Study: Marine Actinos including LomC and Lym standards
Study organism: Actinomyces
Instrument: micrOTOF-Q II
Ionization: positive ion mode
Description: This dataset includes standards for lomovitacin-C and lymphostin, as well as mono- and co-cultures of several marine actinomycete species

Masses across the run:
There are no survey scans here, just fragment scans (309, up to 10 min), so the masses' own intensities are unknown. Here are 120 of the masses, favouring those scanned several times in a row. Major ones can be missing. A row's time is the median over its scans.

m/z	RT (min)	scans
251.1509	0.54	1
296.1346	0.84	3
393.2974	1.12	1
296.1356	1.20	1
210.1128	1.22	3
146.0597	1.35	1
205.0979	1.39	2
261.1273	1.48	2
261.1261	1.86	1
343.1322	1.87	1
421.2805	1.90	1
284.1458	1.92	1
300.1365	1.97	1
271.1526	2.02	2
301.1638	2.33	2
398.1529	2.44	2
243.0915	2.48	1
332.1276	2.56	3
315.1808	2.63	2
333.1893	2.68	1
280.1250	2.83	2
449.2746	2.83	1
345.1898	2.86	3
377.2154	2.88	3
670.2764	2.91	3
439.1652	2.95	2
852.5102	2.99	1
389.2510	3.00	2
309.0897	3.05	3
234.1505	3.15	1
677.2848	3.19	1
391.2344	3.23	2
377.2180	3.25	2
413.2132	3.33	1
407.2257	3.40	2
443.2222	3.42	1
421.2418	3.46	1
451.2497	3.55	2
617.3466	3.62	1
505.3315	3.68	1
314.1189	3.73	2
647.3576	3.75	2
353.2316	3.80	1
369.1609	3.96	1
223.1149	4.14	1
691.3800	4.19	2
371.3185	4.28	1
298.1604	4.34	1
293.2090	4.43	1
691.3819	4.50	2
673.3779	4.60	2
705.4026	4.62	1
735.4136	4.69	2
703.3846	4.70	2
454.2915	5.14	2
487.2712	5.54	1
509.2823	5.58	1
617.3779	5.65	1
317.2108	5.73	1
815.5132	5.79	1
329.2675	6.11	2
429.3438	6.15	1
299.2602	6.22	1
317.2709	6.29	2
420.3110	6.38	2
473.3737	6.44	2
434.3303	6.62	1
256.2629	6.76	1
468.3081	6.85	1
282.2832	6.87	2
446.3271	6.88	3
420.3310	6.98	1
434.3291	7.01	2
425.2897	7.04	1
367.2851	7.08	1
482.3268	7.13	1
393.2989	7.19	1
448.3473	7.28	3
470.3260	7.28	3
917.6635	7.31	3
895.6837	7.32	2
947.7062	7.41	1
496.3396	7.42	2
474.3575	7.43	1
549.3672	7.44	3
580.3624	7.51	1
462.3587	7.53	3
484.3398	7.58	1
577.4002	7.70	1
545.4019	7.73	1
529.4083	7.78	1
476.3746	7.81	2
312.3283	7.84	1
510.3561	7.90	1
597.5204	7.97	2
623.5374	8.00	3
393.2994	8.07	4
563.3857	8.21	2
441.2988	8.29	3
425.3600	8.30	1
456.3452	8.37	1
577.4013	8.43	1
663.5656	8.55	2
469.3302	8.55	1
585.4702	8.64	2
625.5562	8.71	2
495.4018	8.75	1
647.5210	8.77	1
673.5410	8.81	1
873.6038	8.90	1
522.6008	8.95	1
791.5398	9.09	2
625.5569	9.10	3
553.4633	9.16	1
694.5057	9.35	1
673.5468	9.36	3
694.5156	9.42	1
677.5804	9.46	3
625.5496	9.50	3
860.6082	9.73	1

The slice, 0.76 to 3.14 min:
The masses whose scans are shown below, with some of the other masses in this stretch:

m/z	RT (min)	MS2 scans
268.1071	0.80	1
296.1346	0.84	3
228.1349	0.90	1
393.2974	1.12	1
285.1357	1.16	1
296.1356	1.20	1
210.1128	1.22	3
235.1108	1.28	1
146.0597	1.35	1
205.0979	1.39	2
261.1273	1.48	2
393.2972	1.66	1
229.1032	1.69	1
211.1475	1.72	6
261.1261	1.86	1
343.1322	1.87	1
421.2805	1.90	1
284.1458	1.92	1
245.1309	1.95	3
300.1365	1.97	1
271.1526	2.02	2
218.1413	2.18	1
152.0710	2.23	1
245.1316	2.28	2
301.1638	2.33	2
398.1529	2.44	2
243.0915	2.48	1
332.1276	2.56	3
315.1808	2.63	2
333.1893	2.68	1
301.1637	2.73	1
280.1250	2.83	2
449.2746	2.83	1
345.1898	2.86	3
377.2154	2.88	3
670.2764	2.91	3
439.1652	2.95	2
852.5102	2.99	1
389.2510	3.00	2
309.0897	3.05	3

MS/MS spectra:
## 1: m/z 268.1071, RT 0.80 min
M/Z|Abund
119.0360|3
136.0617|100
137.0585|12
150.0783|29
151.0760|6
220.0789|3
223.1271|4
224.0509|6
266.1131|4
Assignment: Likely formula C10H13N5O4 ([M+H]+, ion C10H14N5O4+). (p = 0.78). Class: Purine nucleosides.
Structure candidates for C10H13N5O4 [M+H]+, most likely first:
- Adenosine, Nc1ncnc2c1ncn2C1OC(CO)C(O)C1O: 0.36
- other: 0.64
Fragment ions:
- 136.0617 C5H6N5+
- 150.0783 C6H8N5+

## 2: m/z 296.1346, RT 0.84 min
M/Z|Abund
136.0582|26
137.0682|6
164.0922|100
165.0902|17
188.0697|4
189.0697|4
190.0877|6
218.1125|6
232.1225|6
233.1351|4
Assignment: Mass differences fit C5H8O4 to 164.0922.

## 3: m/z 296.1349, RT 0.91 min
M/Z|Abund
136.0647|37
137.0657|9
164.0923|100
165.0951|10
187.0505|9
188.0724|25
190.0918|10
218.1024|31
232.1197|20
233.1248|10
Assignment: Mass differences fit CH2O2 + H2O to 232.1197, C5H8O4 to 164.0923.

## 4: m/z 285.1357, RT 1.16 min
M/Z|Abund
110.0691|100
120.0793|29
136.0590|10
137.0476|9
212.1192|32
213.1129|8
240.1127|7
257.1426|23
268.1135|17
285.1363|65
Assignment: The ion is C15H17N4O2+.

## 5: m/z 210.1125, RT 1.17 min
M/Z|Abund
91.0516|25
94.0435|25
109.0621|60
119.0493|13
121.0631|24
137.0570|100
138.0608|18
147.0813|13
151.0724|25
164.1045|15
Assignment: Tentative composition C11H16NO3+. Some main peaks are unassigned, so the spectrum may be mixed.

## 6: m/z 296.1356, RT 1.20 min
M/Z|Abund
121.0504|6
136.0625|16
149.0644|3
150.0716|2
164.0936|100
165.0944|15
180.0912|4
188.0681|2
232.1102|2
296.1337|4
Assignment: Tentatively N6,N6-Dimethyladenosine, CN(C)c1ncnc2c1ncn2C1OC(CO)C(O)C1O or a related isomer (C12H17N5O4, [M+H]+). (p = 0.63). Class: Purine nucleosides.
Fragment ions:
- 164.0936 C7H10N5+
- 296.1337 C12H18N5O4+ precursor

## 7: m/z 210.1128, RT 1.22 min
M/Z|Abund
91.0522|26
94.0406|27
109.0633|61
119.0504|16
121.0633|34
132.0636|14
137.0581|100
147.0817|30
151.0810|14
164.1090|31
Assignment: Likely formula C11H15NO3 ([M+H]+, ion C11H16NO3+). (p = 0.77).
Structure candidates for C11H15NO3 [M+H]+, most likely first:
- 2-amino-3-(4-methoxyphenyl)-2-methylpropanoic acid, COc1ccc(CC(C)(N)C(=O)O)cc1: 0.14
- other: 0.86
Fragment ions:
- 109.0633 C7H9O+
- 119.0504 C8H7O+
- 121.0633 C8H9O+
- 137.0581 C8H9O2+
- 147.0817 C10H11O+
- 164.1090 C10H14NO+

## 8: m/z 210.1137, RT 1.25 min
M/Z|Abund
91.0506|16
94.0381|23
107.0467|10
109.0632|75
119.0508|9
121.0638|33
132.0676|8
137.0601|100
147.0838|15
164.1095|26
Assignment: Tentative composition C11H16NO3+. (p = 0.80).
Fragment ions:
- 109.0632 C7H9O+
- 119.0508 C8H7O+
- 121.0638 C8H9O+
- 137.0601 C8H9O2+

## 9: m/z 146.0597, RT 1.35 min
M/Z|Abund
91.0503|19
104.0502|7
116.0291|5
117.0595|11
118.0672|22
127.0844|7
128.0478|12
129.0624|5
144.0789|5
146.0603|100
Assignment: The ion is C9H8NO+. A better scan would help confirm this.

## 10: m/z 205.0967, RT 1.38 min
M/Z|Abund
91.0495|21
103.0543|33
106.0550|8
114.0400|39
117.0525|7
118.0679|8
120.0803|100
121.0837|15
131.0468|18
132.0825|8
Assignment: Tentatively Tryptophan, NC(Cc1c[nH]c2ccccc12)C(=O)O (C11H12N2O2, [M+H]+). A better scan would help confirm this. (p = 0.56).
Structure candidates for C11H12N2O2 [M+H]+, most likely first:
- Tryptophan, NC(Cc1c[nH]c2ccccc12)C(=O)O: 0.56
- other: 0.44
Fragment ions:
- 91.0495 C2H7N2O2+
- 103.0543 C8H7+
- 120.0803 C8H10N+
- 132.0825 C9H10N+

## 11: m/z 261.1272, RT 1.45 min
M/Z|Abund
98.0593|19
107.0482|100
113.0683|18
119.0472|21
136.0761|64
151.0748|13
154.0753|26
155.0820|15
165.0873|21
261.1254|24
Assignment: [M+H]+ of C14H16N2O3; probably cyclo(tyrosyl-prolyl), O=C1NC(Cc2ccc(O)cc2)C(=O)N2CCCC12 or a near isomer. (p = 0.89). Class: Carboxylic acids and derivatives.
Fragment ions:
- 98.0593 C5H8NO+
- 107.0482 C7H7O+
- 136.0761 C8H10NO+
- 151.0748 C9H11O2+
- 155.0820 C7H11N2O2+
- 261.1254 C14H17N2O3+ precursor

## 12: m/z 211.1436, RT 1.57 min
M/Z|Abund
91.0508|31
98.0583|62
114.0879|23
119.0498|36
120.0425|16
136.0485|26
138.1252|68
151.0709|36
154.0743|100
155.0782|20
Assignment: Unassigned.

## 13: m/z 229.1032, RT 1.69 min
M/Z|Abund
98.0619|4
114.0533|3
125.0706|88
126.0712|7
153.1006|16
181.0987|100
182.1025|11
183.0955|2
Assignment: Tentatively cyclo(methionylpropyl), CSCCC1NC(=O)C2CCCN2C1=O or a related isomer (C10H16N2O2S, [M+H]+). (p = 0.59).
Fragment ions:
- 125.0706 C6H9N2O+
- 153.1006 C8H13N2O+
- 181.0987 C9H13N2O2+

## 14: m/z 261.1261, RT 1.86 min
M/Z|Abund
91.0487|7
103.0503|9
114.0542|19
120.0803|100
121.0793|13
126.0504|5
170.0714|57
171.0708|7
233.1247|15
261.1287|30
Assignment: Tentative composition C14H17N2O3+. A better scan would help confirm this. (p = 0.86).
Fragment ions:
- 91.0487 C2H7N2O2+
- 103.0503 C3H7N2O2+
- 114.0542 C5H8NO2+
- 120.0803 C8H10N+

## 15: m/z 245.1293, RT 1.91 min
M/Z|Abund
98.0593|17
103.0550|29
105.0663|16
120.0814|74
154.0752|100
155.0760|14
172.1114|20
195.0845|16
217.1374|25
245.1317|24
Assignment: Likely formula C14H16N2O2 ([M+H]+, ion C14H17N2O2+). (p = 0.74). Class: Carboxylic acids and derivatives.
Structure candidates for C14H16N2O2 [M+H]+, most likely first:
- cyclo(L-Phe-D-Pro), O=C1NC(Cc2ccccc2)C(=O)N2CCCC12: 0.22
- other: 0.78
Fragment ions:
- 98.0593 C5H8NO+
- 103.0550 C8H7+
- 105.0663 C3H9N2O2+
- 120.0814 C8H10N+
- 172.1114 C12H14N+

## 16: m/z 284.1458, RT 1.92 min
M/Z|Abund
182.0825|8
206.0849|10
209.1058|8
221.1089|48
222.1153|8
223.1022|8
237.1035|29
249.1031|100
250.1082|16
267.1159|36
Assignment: Mass differences fit NH3 to 267.1159. Ranked ion formulas (unconfirmed): C13H22N3O2S+ 0.27.

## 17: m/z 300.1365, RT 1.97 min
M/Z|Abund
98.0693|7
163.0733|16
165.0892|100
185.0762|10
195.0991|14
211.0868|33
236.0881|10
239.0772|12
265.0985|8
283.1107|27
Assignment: Tentative composition C16H18N3O3+. (p = 0.53).
Fragment ions:
- 211.0868 C13H11N2O+
- 265.0985 C16H13N2O2+
- 283.1107 C16H15N2O3+

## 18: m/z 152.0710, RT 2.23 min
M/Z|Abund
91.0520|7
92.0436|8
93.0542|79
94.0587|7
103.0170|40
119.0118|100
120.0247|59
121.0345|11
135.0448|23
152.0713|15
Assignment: Mass differences fit NH3 to 135.0448.

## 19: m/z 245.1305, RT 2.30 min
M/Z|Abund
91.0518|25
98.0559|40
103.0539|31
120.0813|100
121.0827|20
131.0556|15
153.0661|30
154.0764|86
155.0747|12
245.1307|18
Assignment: Likely formula C14H16N2O2 ([M+H]+, ion C14H17N2O2+). (p = 0.90). Class: Carboxylic acids and derivatives.
Structure candidates, most likely first:
- cyclo(L-Phe-D-Pro), O=C1NC(Cc2ccccc2)C(=O)N2CCCC12 as [M+H]+: 0.36
- Prolylyphenylalanine, O=C(O)C(Cc1ccccc1)NC(=O)C1CCCN1 as [M+H-H2O]+: 0.04
- other: 0.60
Fragment ions:
- 91.0518 C2H7N2O2+
- 103.0539 C8H7+
- 120.0813 C8H10N+
- 153.0661 C7H9N2O2+
- 245.1307 C14H17N2O2+ precursor

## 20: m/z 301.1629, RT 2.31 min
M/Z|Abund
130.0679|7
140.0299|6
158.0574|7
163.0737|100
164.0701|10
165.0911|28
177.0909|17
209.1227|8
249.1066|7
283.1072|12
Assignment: Likely formula C11H20N6O4 ([M+H]+, ion C11H21N6O4+). A better scan would help confirm this. (p = 0.84).
Structure candidates, most likely first:
- COCNc1nc(N(CO)COC)nc(N(CO)COC)n1 as [M+H-H2O]+: 0.15
- COCNc1nc(NC(C)=O)nc(N(COC)COC)n1 as [M+H]+: 0.06
- COCN(CO)c1nc(NCO)nc(N(COC)COC)n1 as [M+H-H2O]+: 0.05
- COCNc1nc(N(C)COC)nc(N(C=O)COC)n1 as [M+H]+: 0.03
- other: 0.71
Fragment ions:
- 209.1227 C6H17N4O4+

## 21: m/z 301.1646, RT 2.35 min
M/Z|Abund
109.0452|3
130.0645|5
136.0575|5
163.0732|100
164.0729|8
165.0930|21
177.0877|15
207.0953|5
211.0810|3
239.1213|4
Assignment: Likely formula C11H20N6O4 ([M+H]+, ion C11H21N6O4+). A better scan would help confirm this. (p = 0.87).
Structure candidates, most likely first:
- COCNc1nc(N(CO)COC)nc(N(CO)COC)n1 as [M+H-H2O]+: 0.15
- COCNc1nc(NC(C)=O)nc(N(COC)COC)n1 as [M+H]+: 0.06
- COCN(CO)c1nc(NCO)nc(N(COC)COC)n1 as [M+H-H2O]+: 0.05
- COCNc1nc(N(C)COC)nc(N(C=O)COC)n1 as [M+H]+: 0.03
- other: 0.71
Fragment ions:
- 177.0877 C6H13N2O4+

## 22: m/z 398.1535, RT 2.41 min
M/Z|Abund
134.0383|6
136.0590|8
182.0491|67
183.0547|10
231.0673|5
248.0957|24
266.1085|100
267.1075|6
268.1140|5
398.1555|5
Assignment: Tentatively 2-Methylthioribosyl-trans-zeatin, CSc1nc(NCC=C(C)CO)c2ncn(C3OC(CO)C(O)C3O)c2n1 (C16H23N5O5S, [M+H]+). (p = 0.67).
Structure candidates for C16H23N5O5S [M+H]+, most likely first:
- 2-Methylthioribosyl-trans-zeatin, CSc1nc(NCC=C(C)CO)c2ncn(C3OC(CO)C(O)C3O)c2n1: 0.67
- other: 0.33
Fragment ions:
- 134.0383 C3H8N3OS+
- 266.1085 C11H16N5OS+

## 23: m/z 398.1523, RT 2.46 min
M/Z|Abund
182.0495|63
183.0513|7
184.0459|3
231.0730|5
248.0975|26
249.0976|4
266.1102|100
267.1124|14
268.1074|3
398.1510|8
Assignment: Tentatively 2-Methylthioribosyl-trans-zeatin, CSc1nc(NCC=C(C)CO)c2ncn(C3OC(CO)C(O)C3O)c2n1 (C16H23N5O5S, [M+H]+). (p = 0.69).
Structure candidates for C16H23N5O5S [M+H]+, most likely first:
- 2-Methylthioribosyl-trans-zeatin, CSc1nc(NCC=C(C)CO)c2ncn(C3OC(CO)C(O)C3O)c2n1: 0.69
- other: 0.31
Fragment ions:
- 231.0730 C7H11N4O5+
- 266.1102 C11H16N5OS+
- 398.1510 C16H24N5O5S+ precursor

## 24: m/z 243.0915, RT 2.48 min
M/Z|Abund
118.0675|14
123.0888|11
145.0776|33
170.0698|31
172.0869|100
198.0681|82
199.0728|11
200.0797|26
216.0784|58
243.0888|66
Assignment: Likely lumichrome, Cc1cc2nc3[nH]c(=O)[nH]c(=O)c3nc2cc1C (C12H10N4O2, [M+H]+). (p = 0.89). Class: Pteridines and derivatives.
Structure candidates for C12H10N4O2 [M+H]+, most likely first:
- lumichrome, Cc1cc2nc3[nH]c(=O)[nH]c(=O)c3nc2cc1C: 0.89
- other: 0.11
Fragment ions:
- 145.0776 C9H9N2+
- 170.0698 C10H8N3+
- 172.0869 C10H10N3+
- 198.0681 C11H8N3O+
- 200.0797 C11H10N3O+
- 216.0784 C11H10N3O2+
- 243.0888 C12H11N4O2+ precursor

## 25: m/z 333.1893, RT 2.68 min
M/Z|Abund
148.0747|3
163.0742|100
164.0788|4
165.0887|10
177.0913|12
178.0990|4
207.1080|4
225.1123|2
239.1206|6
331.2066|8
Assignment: Tentatively COCN(COC)c1nc(NCO)nc(N(COC)COC)n1 or a related isomer (C12H24N6O5, [M+H]+). A better scan would help confirm this. (p = 0.51).
Structure candidates for C12H24N6O5 [M+H]+, most likely first:
- COCN(COC)c1nc(NCO)nc(N(COC)COC)n1: 0.38
- COCNc1nc(N(CO)COC)nc(N(COC)COC)n1: 0.24
- other: 0.38
Fragment ions:
- 207.1080 C6H15N4O4+

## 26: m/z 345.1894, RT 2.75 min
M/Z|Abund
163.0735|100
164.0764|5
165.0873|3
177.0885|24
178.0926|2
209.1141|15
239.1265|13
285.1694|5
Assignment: Not annotated.

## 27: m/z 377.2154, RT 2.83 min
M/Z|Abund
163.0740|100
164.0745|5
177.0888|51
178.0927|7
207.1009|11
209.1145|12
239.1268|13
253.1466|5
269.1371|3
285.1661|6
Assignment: C14H28N6O6, [M+H]+: COCN(CO)c1nc(N(COC)COC)nc(N(COC)COC)n1 or an isomer (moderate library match).

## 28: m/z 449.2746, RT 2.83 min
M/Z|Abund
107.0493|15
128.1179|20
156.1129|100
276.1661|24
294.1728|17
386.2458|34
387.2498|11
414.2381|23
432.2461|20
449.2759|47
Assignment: Mass differences fit NH3 to 432.2461, H2O + NH3 to 414.2381.

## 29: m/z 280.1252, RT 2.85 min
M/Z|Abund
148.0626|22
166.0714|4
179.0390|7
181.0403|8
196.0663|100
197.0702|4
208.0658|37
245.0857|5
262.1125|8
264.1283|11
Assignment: Likely formula C12H17N5OS ([M+H]+, ion C12H18N5OS+). (p = 0.94). Class: Imidazopyrimidines.
Fragment ions:
- 148.0626 C6H6N5+
- 166.0714 C6H8N5O+
- 179.0390 C7H7N4S+
- 196.0663 C7H10N5S+
- 208.0658 C8H10N5S+
- 245.0857 C12H13N4S+
- 262.1125 C12H16N5S+

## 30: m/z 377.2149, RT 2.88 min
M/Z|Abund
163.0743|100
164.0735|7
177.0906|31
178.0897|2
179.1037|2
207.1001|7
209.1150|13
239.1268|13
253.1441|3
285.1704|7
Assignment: Likely COCN(CO)c1nc(N(COC)COC)nc(N(COC)COC)n1 (C14H28N6O6, [M+H]+). (p = 0.86). Class: Organonitrogen compounds.
Structure candidates for C14H28N6O6 [M+H]+, most likely first:
- COCN(CO)c1nc(N(COC)COC)nc(N(COC)COC)n1: 0.86
- COCN(COC)c1nc(N(COC)COC)nc(N(COC)OC)n1: 0.03
- other: 0.11
Fragment ions:
- 285.1704 C11H21N6O3+

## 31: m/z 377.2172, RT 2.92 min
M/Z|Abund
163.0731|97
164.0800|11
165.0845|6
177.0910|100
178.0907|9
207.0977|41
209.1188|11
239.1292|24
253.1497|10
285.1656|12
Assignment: Likely COCN(CO)c1nc(N(COC)COC)nc(N(COC)COC)n1 (C14H28N6O6, [M+H]+). (p = 0.85). Class: Organonitrogen compounds.
Structure candidates for C14H28N6O6 [M+H]+, most likely first:
- COCN(CO)c1nc(N(COC)COC)nc(N(COC)COC)n1: 0.85
- COCN(COC)c1nc(N(COC)COC)nc(N(COC)OC)n1: 0.03
- other: 0.12
Fragment ions:
- 253.1497 C8H21N4O5+
- 285.1656 C11H21N6O3+

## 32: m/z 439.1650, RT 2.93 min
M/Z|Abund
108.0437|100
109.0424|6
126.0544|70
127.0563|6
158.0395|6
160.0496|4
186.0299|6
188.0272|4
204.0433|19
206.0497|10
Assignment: Ranked ion formulas (unconfirmed): C22H23N4O6+ 0.10.

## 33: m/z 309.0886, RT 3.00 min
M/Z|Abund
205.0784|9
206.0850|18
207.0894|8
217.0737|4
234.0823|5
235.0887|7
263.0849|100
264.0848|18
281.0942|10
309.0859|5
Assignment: Likely Flazin, O=C(O)c1cc2c([nH]c3ccccc32)c(-c2ccc(CO)o2)n1 (C17H12N2O4, [M+H]+). (p = 0.81). Class: Harmala alkaloids.
Structure candidates for C17H12N2O4 [M+H]+, most likely first:
- Flazin, O=C(O)c1cc2c([nH]c3ccccc32)c(-c2ccc(CO)o2)n1: 0.81
- other: 0.19
Fragment ions:
- 205.0784 C14H9N2+
- 235.0887 C15H11N2O+
- 263.0849 C16H11N2O2+
- 281.0942 C16H13N2O3+
- 309.0859 C17H13N2O4+ precursor

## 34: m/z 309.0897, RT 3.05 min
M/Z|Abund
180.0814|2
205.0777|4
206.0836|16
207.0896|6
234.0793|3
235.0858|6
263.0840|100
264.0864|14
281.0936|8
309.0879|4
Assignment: Likely Flazin, O=C(O)c1cc2c([nH]c3ccccc32)c(-c2ccc(CO)o2)n1 (C17H12N2O4, [M+H]+). (p = 0.81). Class: Harmala alkaloids.
Structure candidates for C17H12N2O4 [M+H]+, most likely first:
- Flazin, O=C(O)c1cc2c([nH]c3ccccc32)c(-c2ccc(CO)o2)n1: 0.81
- other: 0.19
Fragment ions:
- 205.0777 C14H9N2+
- 235.0858 C15H11N2O+
- 263.0840 C16H11N2O2+
- 281.0936 C16H13N2O3+
- 309.0879 C17H13N2O4+ precursor

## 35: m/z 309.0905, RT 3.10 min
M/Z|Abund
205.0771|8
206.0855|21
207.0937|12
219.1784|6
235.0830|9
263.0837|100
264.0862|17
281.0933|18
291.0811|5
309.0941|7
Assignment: Likely Flazin, O=C(O)c1cc2c([nH]c3ccccc32)c(-c2ccc(CO)o2)n1 (C17H12N2O4, [M+H]+). (p = 0.80). Class: Harmala alkaloids.
Structure candidates for C17H12N2O4 [M+H]+, most likely first:
- Flazin, O=C(O)c1cc2c([nH]c3ccccc32)c(-c2ccc(CO)o2)n1: 0.80
- other: 0.20
Fragment ions:
- 205.0771 C14H9N2+
- 207.0937 C14H11N2+
- 263.0837 C16H11N2O2+
- 281.0933 C16H13N2O3+

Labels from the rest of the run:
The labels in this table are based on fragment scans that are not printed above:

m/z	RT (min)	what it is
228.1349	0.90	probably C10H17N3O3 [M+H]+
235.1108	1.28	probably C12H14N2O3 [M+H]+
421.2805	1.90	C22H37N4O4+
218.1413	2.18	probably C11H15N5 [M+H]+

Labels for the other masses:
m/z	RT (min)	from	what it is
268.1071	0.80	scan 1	probably C10H13N5O4 [M+H]+
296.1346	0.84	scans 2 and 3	not assigned
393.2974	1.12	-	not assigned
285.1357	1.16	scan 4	probably C15H17N4O2+
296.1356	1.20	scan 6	tentatively N6,N6-Dimethyladenosine or an isomer, C12H17N5O4 [M+H]+
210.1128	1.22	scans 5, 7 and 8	probably C11H15NO3 [M+H]+
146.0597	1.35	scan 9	probably C9H8NO+
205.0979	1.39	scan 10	tentatively Tryptophan, C11H12N2O2 [M+H]+
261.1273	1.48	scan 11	likely cyclo(tyrosyl-prolyl) or an isomer, C14H16N2O3 [M+H]+
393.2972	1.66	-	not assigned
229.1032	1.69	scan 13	tentatively cyclo(methionylpropyl) or an isomer, C10H16N2O2S [M+H]+
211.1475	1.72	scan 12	not assigned
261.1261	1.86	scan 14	tentatively C14H17N2O3+
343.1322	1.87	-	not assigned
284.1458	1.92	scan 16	not assigned
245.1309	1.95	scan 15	probably C14H16N2O2 [M+H]+
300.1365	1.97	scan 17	tentatively C16H18N3O3+
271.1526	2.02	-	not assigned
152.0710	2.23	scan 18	not assigned
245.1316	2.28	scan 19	probably C14H16N2O2 [M+H]+
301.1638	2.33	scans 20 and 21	probably C11H20N6O4 [M+H]+
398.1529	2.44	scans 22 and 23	tentatively 2-Methylthioribosyl-trans-zeatin, C16H23N5O5S [M+H]+
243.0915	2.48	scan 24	likely lumichrome, C12H10N4O2 [M+H]+
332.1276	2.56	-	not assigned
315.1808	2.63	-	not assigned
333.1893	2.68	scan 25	tentatively COCN(COC)c1nc(NCO)nc(N(COC)COC)n1 or an isomer, C12H24N6O5 [M+H]+, usually a lab contaminant
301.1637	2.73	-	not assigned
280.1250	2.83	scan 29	probably C12H17N5OS [M+H]+
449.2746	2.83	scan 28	not assigned
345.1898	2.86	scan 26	not assigned
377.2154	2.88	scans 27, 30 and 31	likely COCN(CO)c1nc(N(COC)COC)nc(N(COC)COC)n1, C14H28N6O6 [M+H]+, usually a lab contaminant
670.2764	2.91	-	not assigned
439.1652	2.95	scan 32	not assigned
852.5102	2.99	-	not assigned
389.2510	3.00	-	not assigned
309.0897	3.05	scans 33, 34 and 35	likely Flazin, C17H12N2O4 [M+H]+